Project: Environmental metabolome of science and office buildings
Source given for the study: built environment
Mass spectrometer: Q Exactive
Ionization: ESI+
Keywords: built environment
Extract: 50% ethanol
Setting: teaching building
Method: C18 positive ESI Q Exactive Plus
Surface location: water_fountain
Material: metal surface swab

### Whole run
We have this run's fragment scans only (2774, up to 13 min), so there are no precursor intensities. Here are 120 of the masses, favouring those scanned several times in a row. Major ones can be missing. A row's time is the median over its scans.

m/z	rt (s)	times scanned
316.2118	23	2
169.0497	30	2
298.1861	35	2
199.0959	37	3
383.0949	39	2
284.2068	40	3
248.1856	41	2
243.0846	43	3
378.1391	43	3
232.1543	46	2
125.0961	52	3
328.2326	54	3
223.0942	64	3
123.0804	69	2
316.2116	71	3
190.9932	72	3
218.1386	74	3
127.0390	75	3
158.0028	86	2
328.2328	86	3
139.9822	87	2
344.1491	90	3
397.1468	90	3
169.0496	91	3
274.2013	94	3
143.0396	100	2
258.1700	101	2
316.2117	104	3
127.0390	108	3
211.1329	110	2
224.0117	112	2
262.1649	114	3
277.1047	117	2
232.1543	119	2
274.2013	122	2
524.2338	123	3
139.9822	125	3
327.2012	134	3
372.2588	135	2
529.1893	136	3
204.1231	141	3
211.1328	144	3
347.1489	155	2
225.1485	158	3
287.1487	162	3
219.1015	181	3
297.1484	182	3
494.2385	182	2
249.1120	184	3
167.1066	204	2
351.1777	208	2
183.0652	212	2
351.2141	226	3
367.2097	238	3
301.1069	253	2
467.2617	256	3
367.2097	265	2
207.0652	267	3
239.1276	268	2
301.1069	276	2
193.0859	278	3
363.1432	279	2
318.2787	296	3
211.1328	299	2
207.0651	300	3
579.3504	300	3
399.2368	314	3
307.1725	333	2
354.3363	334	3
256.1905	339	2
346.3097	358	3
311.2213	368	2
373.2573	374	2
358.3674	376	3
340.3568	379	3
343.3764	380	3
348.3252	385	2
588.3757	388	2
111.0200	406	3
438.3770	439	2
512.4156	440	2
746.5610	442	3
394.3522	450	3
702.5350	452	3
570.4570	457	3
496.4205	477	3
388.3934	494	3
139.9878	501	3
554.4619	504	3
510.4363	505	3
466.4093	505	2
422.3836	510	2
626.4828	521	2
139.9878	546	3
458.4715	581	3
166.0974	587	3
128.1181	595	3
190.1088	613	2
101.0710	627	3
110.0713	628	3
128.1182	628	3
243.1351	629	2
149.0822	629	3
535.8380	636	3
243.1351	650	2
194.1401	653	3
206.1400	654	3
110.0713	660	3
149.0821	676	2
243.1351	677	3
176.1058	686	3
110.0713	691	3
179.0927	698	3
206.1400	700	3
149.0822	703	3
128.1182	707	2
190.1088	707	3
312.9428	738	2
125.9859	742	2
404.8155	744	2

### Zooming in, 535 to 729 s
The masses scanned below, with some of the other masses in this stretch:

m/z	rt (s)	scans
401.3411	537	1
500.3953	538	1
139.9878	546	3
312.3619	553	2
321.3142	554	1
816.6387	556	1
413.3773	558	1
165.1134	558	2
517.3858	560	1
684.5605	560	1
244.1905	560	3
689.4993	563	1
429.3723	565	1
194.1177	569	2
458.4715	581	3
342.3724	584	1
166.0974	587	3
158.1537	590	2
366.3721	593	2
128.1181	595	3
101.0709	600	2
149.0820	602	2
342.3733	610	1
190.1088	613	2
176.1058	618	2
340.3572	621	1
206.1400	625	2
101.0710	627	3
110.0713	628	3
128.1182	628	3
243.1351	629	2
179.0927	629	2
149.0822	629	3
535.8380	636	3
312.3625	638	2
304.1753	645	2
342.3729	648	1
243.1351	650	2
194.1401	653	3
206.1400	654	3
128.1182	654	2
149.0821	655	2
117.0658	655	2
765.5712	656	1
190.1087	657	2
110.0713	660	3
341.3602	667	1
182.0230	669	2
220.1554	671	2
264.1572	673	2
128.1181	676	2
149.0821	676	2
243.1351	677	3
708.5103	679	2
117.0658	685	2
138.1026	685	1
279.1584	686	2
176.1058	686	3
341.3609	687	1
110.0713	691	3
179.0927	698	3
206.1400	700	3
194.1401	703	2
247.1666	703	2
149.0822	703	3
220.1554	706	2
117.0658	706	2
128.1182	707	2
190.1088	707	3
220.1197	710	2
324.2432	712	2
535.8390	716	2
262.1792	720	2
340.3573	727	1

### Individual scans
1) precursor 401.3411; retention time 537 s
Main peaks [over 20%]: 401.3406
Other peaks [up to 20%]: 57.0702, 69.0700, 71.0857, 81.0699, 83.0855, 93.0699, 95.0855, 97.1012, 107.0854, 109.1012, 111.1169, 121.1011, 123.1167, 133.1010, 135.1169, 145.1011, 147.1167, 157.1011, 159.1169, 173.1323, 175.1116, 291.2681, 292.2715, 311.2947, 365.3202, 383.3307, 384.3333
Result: Ion formula C27H45O2+; adduct and structure open.
Peak formulas, by exact mass: 401.3406: C27H45O2+ (precursor) | 383.3307: C27H43O+ (loss of H2O) | 365.3202: C27H41+ (loss of 2 H2O) | 311.2947: C20H39O2+ (loss of C7H6) | 291.2681: C20H35O+ | 175.1116: C12H15O+ | 173.1323: C13H17+ | 159.1169: C12H15+ | 157.1011: C12H13+ | 147.1167: C11H15+ | 145.1011: C11H13+ | 135.1169: C10H15+ | 133.1010: C10H13+ | 123.1167: C9H15+ | 121.1011: C9H13+ | 111.1169: C8H15+ | 109.1012: C8H13+ | 107.0854: C8H11+ | 97.1012: C7H13+ | 95.0855: C7H11+ | 93.0699: C7H9+ | 83.0855: C6H11+ | 81.0699: C6H9+ | 71.0857: C5H11+ | 69.0700: C5H9+ | 57.0702: C4H9+

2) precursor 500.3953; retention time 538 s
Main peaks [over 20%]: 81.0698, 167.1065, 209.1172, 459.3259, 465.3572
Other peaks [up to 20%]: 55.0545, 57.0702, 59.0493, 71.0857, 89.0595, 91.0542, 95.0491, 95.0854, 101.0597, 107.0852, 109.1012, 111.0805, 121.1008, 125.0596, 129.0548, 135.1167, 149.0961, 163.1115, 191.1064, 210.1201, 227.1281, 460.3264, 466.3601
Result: C28H54NO6+; most likely C28H50O6 as [M+NH4]+. No structure assigned.
Peak formulas, by exact mass: 465.3572: C28H49O5+ (loss of H2O + NH3) | 227.1281: C12H19O4+ | 209.1172: C12H17O3+ | 191.1064: C12H15O2+ | 167.1065: C10H15O2+ | 163.1115: C11H15O+ | 149.0961: C10H13O+ | 135.1167: C10H15+ | 129.0548: C6H9O3+ | 125.0596: C7H9O2+ | 121.1008: C9H13+ | 111.0805: C7H11O+ | 109.1012: C8H13+ | 107.0852: C8H11+ | 101.0597: C5H9O2+ | 95.0854: C7H11+ | 95.0491: C6H7O+ | 91.0542: C7H7+ | 81.0698: C6H9+ | 71.0857: C5H11+ | 59.0493: C3H7O+ | 57.0702: C4H9+ | 55.0545: C4H7+

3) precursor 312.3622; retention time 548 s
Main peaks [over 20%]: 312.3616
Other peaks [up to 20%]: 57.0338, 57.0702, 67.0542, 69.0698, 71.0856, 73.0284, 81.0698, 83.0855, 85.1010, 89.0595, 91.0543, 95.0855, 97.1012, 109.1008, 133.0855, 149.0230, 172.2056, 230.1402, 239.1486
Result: Tentative composition C21H46N+. The call may need more than this one scan.

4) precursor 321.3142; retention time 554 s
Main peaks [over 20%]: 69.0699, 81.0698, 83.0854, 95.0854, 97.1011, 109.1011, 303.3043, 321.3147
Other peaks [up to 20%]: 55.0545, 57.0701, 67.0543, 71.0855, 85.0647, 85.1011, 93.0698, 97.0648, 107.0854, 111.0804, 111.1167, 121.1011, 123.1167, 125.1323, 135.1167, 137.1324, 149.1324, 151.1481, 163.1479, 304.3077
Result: Ion formula C22H41O+; adduct and structure open.
Peak formulas, by exact mass: 321.3147: C22H41O+ (precursor) | 303.3043: C22H39+ (loss of H2O) | 163.1479: C12H19+ | 151.1481: C11H19+ | 149.1324: C11H17+ | 137.1324: C10H17+ | 135.1167: C10H15+ | 125.1323: C9H17+ | 123.1167: C9H15+ | 121.1011: C9H13+ | 111.1167: C8H15+ | 111.0804: C7H11O+ | 109.1011: C8H13+ | 107.0854: C8H11+ | 97.1011: C7H13+ | 97.0648: C6H9O+ | 95.0854: C7H11+ | 93.0698: C7H9+ | 85.1011: C6H13+ | 85.0647: C5H9O+ | 83.0854: C6H11+ | 81.0698: C6H9+ | 71.0855: C5H11+ | 69.0699: C5H9+ | 67.0543: C5H7+ | 57.0701: C4H9+ | 55.0545: C4H7+

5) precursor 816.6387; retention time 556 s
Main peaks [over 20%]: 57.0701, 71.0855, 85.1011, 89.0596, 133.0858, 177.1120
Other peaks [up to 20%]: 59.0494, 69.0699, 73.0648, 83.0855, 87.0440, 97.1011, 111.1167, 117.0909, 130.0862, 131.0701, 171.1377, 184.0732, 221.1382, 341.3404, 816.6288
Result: C42H90NO13+; most likely C42H86O13 as [M+NH4]+. No structure assigned.
Peak formulas, by exact mass: 341.3404: C22H45O2+ | 221.1382: C10H21O5+ | 177.1120: C8H17O4+ | 171.1377: C10H19O2+ | 133.0858: C6H13O3+ | 131.0701: C6H11O3+ | 117.0909: C6H13O2+ | 111.1167: C8H15+ | 97.1011: C7H13+ | 89.0596: C4H9O2+ | 87.0440: C4H7O2+ | 85.1011: C6H13+ | 83.0855: C6H11+ | 73.0648: C4H9O+ | 71.0855: C5H11+ | 69.0699: C5H9+ | 59.0494: C3H7O+ | 57.0701: C4H9+
Structure candidates for C42H86O13 [M+NH4]+, most likely first: 0.49 CCCCCCCCCCCCCCCCCCOCCOCCOCCOCCOCCOCCOCCOCCOCCOCCOCCOCCO | 0.51 not listed

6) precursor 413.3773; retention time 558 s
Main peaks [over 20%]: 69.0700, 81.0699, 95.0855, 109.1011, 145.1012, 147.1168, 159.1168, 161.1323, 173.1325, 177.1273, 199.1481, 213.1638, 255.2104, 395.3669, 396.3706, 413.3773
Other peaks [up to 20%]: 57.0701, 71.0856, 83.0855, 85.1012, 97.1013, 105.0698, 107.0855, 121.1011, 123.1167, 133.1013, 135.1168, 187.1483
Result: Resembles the [M+H-H2O]+ spectrum of 7alpha-Hydroxycholesterol (CC(C)CCCC(C)C1CCC2C3C(O)C=C4CC(O)CCC4(C)C3CCC12C, m/z 385.3465); the precursor differs by +C2H4. That gives C29H49O+.
Peak formulas, by exact mass: 413.3773: C29H49O+ (precursor) | 395.3669: C29H47+ (loss of H2O) | 255.2104: C19H27+ | 213.1638: C16H21+ | 199.1481: C15H19+ | 187.1483: C14H19+ | 177.1273: C12H17O+ | 173.1325: C13H17+ | 161.1323: C12H17+ | 159.1168: C12H15+ | 147.1168: C11H15+ | 145.1012: C11H13+ | 135.1168: C10H15+ | 133.1013: C10H13+ | 123.1167: C9H15+ | 121.1011: C9H13+ | 109.1011: C8H13+ | 107.0855: C8H11+ | 105.0698: C8H9+ | 97.1013: C7H13+ | 95.0855: C7H11+ | 85.1012: C6H13+ | 83.0855: C6H11+ | 81.0699: C6H9+ | 71.0856: C5H11+ | 69.0700: C5H9+ | 57.0701: C4H9+

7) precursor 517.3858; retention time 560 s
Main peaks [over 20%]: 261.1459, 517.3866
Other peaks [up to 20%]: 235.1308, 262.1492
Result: C30H54NaO5+; most likely C30H54O5 as [M+Na]+. No structure assigned.
Peak formulas, by exact mass: 517.3866: C30H54NaO5+ (precursor) | 261.1459: C14H22NaO3+ | 235.1308: C12H20NaO3+

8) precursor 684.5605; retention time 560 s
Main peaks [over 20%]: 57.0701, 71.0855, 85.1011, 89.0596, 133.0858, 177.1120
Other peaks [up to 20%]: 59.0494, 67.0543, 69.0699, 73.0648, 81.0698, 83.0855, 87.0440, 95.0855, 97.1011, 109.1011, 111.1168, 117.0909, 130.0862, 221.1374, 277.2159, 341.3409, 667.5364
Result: Ion formula C36H78NO10+; adduct and structure open.
Peak formulas, by exact mass: 667.5364: C36H75O10+ (loss of NH3) | 341.3409: C22H45O2+ | 277.2159: C18H29O2+ | 117.0909: C6H13O2+ | 111.1168: C8H15+ | 109.1011: C8H13+ | 97.1011: C7H13+ | 95.0855: C7H11+ | 87.0440: C4H7O2+ | 85.1011: C6H13+ | 83.0855: C6H11+ | 81.0698: C6H9+ | 73.0648: C4H9O+ | 71.0855: C5H11+ | 69.0699: C5H9+ | 67.0543: C5H7+ | 59.0494: C3H7O+ | 57.0701: C4H9+

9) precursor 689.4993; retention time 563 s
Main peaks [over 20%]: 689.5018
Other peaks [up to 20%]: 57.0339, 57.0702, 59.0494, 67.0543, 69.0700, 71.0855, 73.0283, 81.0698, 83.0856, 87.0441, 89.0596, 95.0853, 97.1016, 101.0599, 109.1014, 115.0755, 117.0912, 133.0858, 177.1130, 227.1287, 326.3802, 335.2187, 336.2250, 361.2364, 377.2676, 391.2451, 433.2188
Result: By mass alone: 133.0858 C6H13O3+, 117.0912 C6H13O2+, 115.0755 C6H11O2+, 109.1014 C8H13+, 101.0599 C5H9O2+, 97.1016 C7H13+, 95.0853 C7H11+, 89.0596 C4H9O2+, 87.0441 C4H7O2+, 83.0856 C6H11+, 81.0698 C6H9+, 73.0283 C3H5O2+, 71.0855 C5H11+, 69.0700 C5H9+, 67.0543 C5H7+, 59.0494 C3H7O+, 57.0702 C4H9+, 57.0339 C3H5O+. Formula: undetermined. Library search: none.

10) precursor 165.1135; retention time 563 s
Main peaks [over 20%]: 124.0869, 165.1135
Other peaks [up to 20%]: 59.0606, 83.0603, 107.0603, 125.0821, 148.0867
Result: Ion formula C8H13N4+; adduct and structure open.
Peak formulas, by exact mass: 165.1135: C8H13N4+ (precursor) | 148.0867: C8H10N3+ (loss of NH3) | 125.0821: C5H9N4+ (loss of C3H4) | 124.0869: C6H10N3+ (loss of C2H3N) | 107.0603: C6H7N2+ (loss of C2H6N2) | 83.0603: C4H7N2+ (loss of C4H6N2) | 59.0606: C2H7N2+

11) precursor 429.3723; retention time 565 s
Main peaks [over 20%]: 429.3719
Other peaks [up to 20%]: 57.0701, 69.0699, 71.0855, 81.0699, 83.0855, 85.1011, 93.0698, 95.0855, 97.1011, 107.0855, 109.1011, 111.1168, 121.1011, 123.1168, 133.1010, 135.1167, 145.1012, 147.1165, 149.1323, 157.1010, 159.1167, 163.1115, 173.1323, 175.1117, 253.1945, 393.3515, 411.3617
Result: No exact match. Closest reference: cholestan-6-oxo-3,5-diol (LMST01010126), CC(C)CCCC(C)C1CCC2C3CC(=O)C4(O)CC(O)CCC4(C)C3CCC12C ([M+H-H2O]+ 401.3414), shifted by +28.0313 (+C2H4). Ion formula C29H49O2+. The formula is firmer than the structure.
Peak formulas, by exact mass: 429.3719: C29H49O2+ (precursor) | 411.3617: C29H47O+ (loss of H2O) | 393.3515: C29H45+ (loss of 2 H2O) | 175.1117: C12H15O+ | 173.1323: C13H17+ | 163.1115: C11H15O+ | 159.1167: C12H15+ | 157.1010: C12H13+ | 149.1323: C11H17+ | 147.1165: C11H15+ | 145.1012: C11H13+ | 135.1167: C10H15+ | 133.1010: C10H13+ | 123.1168: C9H15+ | 121.1011: C9H13+ | 111.1168: C8H15+ | 109.1011: C8H13+ | 107.0855: C8H11+ | 97.1011: C7H13+ | 95.0855: C7H11+ | 93.0698: C7H9+ | 85.1011: C6H13+ | 83.0855: C6H11+ | 81.0699: C6H9+ | 71.0855: C5H11+ | 69.0699: C5H9+ | 57.0701: C4H9+

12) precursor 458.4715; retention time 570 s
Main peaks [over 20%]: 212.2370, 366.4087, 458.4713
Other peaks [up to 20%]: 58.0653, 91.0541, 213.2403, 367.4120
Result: Ion formula C32H60N+; adduct and structure open.
Peak formulas, by exact mass: 458.4713: C32H60N+ (precursor) | 366.4087: C25H52N+ (loss of C7H8) | 212.2370: C14H30N+ | 91.0541: C7H7+ | 58.0653: C3H8N+

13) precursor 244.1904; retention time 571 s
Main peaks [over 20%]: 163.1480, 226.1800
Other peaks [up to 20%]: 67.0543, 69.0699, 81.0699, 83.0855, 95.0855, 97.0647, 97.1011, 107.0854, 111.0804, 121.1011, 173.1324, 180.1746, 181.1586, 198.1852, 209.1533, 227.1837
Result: C13H26NO3+; most likely C13H25NO3 as [M+H]+. No structure assigned.
Peak formulas, by exact mass: 226.1800: C13H24NO2+ (loss of H2O) | 209.1533: C13H21O2+ (loss of H2O + NH3) | 198.1852: C12H24NO+ (loss of CH2O2) | 181.1586: C12H21O+ (loss of CH5NO2) | 180.1746: C12H22N+ (loss of CH2O2 + H2O) | 173.1324: C13H17+ | 163.1480: C12H19+ | 121.1011: C9H13+ | 111.0804: C7H11O+ | 107.0854: C8H11+ | 97.1011: C7H13+ | 97.0647: C6H9O+ | 95.0855: C7H11+ | 83.0855: C6H11+ | 81.0699: C6H9+ | 69.0699: C5H9+ | 67.0543: C5H7+
Structure candidates for C13H25NO3 [M+H]+, most likely first: 0.21 13-amino-13-oxotridecanoic acid, NC(=O)CCCCCCCCCCCC(=O)O (in silico) | 0.79 not listed

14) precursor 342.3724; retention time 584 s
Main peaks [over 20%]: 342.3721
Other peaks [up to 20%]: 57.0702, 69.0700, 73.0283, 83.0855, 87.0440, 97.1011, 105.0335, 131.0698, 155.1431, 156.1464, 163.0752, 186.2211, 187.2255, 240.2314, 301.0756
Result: C22H48NO+; most likely C22H48NO as [M]+. No structure assigned.

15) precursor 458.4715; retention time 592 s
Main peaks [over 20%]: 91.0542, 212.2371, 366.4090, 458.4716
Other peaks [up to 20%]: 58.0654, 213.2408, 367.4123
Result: Ion formula C32H60N+; adduct and structure open.
Peak formulas, by exact mass: 458.4716: C32H60N+ (precursor) | 366.4090: C25H52N+ (loss of C7H8) | 212.2371: C14H30N+ | 91.0542: C7H7+ | 58.0654: C3H8N+

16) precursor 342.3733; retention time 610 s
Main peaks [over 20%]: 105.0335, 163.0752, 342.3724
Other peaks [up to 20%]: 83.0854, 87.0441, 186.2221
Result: C22H48NO+; most likely C22H48NO as [M]+. No structure assigned.

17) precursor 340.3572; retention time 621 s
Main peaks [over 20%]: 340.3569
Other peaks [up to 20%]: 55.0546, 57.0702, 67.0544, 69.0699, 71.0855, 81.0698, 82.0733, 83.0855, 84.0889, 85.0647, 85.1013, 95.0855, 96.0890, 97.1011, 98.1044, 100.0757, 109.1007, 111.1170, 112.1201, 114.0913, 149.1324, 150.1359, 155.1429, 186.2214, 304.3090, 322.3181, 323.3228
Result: Tentative composition C22H46NO+.
Peak formulas, by exact mass: 340.3569: C22H46NO+ (precursor) | 186.2214: C12H28N+ | 155.1429: C10H19O+ | 149.1324: C11H17+ | 114.0913: C6H12NO+ | 111.1170: C8H15+ | 109.1007: C8H13+ | 100.0757: C5H10NO+ | 97.1011: C7H13+ | 95.0855: C7H11+ | 85.1013: C6H13+ | 85.0647: C5H9O+ | 83.0855: C6H11+ | 81.0698: C6H9+ | 71.0855: C5H11+ | 69.0699: C5H9+ | 67.0544: C5H7+ | 57.0702: C4H9+ | 55.0546: C4H7+
Structure candidates for C22H45NO [M+H]+, most likely first: 0.19 Docosanamide, CCCCCCCCCCCCCCCCCCCCCC(N)=O | 0.81 not listed

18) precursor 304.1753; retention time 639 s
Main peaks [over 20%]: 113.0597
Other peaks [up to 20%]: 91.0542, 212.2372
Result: Tentatively C=C(C)C(=O)OCCOCCOCCOC(=O)C(=C)C or a related isomer (C14H22O6, [M+NH4]+).
Peak formulas, by exact mass: 113.0597: C6H9O2+ | 91.0542: C7H7+
Structure candidates for C14H22O6 [M+NH4]+, most likely first: 0.44 C=C(C)C(=O)OCCOCCOCCOC(=O)C(=C)C | 0.56 not listed

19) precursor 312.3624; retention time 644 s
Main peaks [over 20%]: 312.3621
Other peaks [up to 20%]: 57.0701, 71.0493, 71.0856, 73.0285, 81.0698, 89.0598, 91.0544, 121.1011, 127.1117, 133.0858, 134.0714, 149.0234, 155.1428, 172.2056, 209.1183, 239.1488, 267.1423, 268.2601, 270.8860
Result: By mass alone: 172.2056 C11H26N+, 91.0544 C7H7+, 89.0598 C4H9O2+, 81.0698 C6H9+, 73.0285 C3H5O2+, 71.0856 C5H11+, 71.0493 C4H7O+, 57.0701 C4H9+. Formula: undetermined. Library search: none.

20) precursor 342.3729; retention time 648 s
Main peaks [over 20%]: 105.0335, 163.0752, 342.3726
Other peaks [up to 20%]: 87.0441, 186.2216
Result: C22H48NO+; most likely C22H48NO as [M]+. No structure assigned.

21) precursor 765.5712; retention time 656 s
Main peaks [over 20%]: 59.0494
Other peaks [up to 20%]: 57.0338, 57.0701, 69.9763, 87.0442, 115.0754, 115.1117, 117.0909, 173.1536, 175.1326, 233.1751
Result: By mass alone: 173.1536 C10H21O2+, 117.0909 C6H13O2+, 115.1117 C7H15O+, 87.0442 C4H7O2+, 59.0494 C3H7O+, 57.0701 C4H9+, 57.0338 C3H5O+. Formula: undetermined. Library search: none.

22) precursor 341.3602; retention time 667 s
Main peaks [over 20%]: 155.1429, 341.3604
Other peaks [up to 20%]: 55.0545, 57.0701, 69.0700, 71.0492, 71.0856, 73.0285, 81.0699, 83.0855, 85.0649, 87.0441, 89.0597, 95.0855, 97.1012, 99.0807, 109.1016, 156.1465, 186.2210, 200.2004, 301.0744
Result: By mass alone: 99.0807 C6H11O+, 95.0855 C7H11+, 89.0597 C4H9O2+, 87.0441 C4H7O2+, 85.0649 C5H9O+, 83.0855 C6H11+, 81.0699 C6H9+, 71.0856 C5H11+, 71.0492 C4H7O+, 69.0700 C5H9+, 57.0701 C4H9+, 55.0545 C4H7+. Formula: undetermined. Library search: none.

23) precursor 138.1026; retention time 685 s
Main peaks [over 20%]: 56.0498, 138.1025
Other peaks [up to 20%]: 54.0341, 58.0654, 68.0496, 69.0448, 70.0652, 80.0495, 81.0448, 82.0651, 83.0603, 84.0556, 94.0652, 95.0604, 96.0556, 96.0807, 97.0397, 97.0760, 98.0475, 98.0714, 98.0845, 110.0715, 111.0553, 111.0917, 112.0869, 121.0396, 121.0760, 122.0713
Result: Ion formula C7H12N3+; adduct and structure open.
Peak formulas, by exact mass: 138.1025: C7H12N3+ (precursor) | 122.0713: C6H8N3+ (loss of CH4) | 121.0760: C7H9N2+ (loss of NH3) | 112.0869: C5H10N3+ (loss of C2H2) | 111.0917: C6H11N2+ (loss of HCN) | 110.0715: C5H8N3+ (loss of C2H4) | 98.0714: C4H8N3+ (loss of C3H4) | 97.0760: C5H9N2+ (loss of C2H3N) | 96.0807: C6H10N+ (loss of CH2N2) | 96.0556: C4H6N3+ (loss of C3H6) | 95.0604: C5H7N2+ (loss of C2H5N) | 94.0652: C6H8N+ (loss of CH4N2) | 84.0556: C3H6N3+ (loss of C4H6) | 83.0603: C4H7N2+ (loss of C3H5N) | 82.0651: C5H8N+ (loss of C2H4N2) | 81.0448: C4H5N2+ (loss of C3H7N) | 80.0495: C5H6N+ (loss of C2H6N2) | 70.0652: C4H8N+ (loss of C3H4N2) | 69.0448: C3H5N2+ (loss of C4H7N) | 68.0496: C4H6N+ (loss of C3H6N2) | 58.0654: C3H8N+ (loss of C4H4N2) | 56.0498: C3H6N+ (loss of C4H6N2) | 54.0341: C3H4N+ (loss of C4H8N2)

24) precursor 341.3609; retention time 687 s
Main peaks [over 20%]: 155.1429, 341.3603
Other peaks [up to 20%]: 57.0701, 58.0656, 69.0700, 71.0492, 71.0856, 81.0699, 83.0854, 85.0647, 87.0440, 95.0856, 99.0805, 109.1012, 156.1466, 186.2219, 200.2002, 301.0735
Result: By mass alone: 109.1012 C8H13+, 99.0805 C6H11O+, 95.0856 C7H11+, 87.0440 C4H7O2+, 85.0647 C5H9O+, 83.0854 C6H11+, 81.0699 C6H9+, 71.0856 C5H11+, 71.0492 C4H7O+, 69.0700 C5H9+, 57.0701 C4H9+. Formula: undetermined. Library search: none.

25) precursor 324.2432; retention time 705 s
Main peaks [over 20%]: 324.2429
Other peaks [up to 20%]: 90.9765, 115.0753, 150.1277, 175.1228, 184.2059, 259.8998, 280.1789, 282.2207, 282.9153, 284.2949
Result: [M+H]+ of C21H29N3; best candidate, uncertain: 4-[4-(diethylamino)benzenecarboximidoyl]-N,N-diethylaniline, CCN(CC)c1ccc(C(=N)c2ccc(N(CC)CC)cc2)cc1.

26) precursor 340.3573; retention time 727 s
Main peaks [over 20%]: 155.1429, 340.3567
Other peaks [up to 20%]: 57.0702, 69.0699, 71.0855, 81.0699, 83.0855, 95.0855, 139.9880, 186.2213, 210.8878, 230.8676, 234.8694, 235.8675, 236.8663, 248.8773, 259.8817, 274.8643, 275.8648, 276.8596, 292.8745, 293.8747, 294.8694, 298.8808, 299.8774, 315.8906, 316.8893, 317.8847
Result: Tentative composition C22H46NO+.

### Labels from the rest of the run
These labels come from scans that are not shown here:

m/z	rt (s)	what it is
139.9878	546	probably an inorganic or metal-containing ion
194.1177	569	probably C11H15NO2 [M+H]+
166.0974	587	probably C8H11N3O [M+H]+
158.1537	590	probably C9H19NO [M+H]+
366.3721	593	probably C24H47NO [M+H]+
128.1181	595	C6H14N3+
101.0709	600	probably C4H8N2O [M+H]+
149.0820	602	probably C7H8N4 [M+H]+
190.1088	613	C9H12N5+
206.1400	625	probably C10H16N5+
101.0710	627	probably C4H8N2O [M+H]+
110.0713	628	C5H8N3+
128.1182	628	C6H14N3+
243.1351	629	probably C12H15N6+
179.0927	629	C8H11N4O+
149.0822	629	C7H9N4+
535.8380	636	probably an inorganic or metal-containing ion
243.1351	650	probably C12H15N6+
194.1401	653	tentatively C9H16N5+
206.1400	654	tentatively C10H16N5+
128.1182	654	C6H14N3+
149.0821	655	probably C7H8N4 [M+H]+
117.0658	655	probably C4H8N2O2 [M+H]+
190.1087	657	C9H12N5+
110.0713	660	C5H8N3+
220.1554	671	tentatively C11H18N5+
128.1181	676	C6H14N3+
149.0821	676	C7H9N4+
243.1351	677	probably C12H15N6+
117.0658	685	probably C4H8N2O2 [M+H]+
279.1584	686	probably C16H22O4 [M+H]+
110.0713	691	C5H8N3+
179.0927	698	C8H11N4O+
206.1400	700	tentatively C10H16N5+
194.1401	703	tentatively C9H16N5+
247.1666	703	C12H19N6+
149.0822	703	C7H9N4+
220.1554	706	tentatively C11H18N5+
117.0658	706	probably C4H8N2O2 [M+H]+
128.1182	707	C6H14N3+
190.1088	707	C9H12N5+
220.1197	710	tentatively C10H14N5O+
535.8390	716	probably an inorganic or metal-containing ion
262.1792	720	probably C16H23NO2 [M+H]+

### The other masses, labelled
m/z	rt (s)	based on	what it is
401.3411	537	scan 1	C27H45O2+
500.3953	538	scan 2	probably C28H50O6 [M+NH4]+
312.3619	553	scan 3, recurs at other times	tentatively C21H46N+ (perhaps background, or a peak's tail)
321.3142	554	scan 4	C22H41O+
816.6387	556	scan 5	probably C42H86O13 [M+NH4]+, in a PEG-type series, so probably a contaminant
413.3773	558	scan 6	C29H49O+
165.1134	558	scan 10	C8H13N4+
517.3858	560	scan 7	probably C30H54O5 [M+Na]+
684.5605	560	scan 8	C36H78NO10+, in a PEG-type series, so probably a contaminant
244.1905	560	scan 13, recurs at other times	probably C13H25NO3 [M+H]+ (perhaps background, or a peak's tail)
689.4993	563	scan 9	not assigned
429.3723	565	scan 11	C29H49O2+
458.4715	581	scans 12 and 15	C32H60N+
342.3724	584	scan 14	probably C22H48NO [M]+
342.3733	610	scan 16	probably C22H48NO [M]+
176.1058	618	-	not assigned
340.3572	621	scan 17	tentatively C22H46NO+
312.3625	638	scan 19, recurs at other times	not assigned (perhaps background, or a peak's tail)
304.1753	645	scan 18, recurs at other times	tentatively C=C(C)C(=O)OCCOCCOCCOC(=O)C(=C)C or an isomer, C14H22O6 [M+NH4]+, usually a lab contaminant (perhaps background, or a peak's tail)
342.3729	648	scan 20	probably C22H48NO [M]+
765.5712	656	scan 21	not assigned
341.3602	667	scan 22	not assigned
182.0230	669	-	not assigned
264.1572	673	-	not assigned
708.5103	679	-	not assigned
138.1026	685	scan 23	C7H12N3+
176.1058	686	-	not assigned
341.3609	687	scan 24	not assigned
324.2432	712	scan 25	tentatively 4-[4-(diethylamino)benzenecarboximidoyl]-N,N-diethylaniline, C21H29N3 [M+H]+, usually a lab contaminant
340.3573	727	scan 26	tentatively C22H46NO+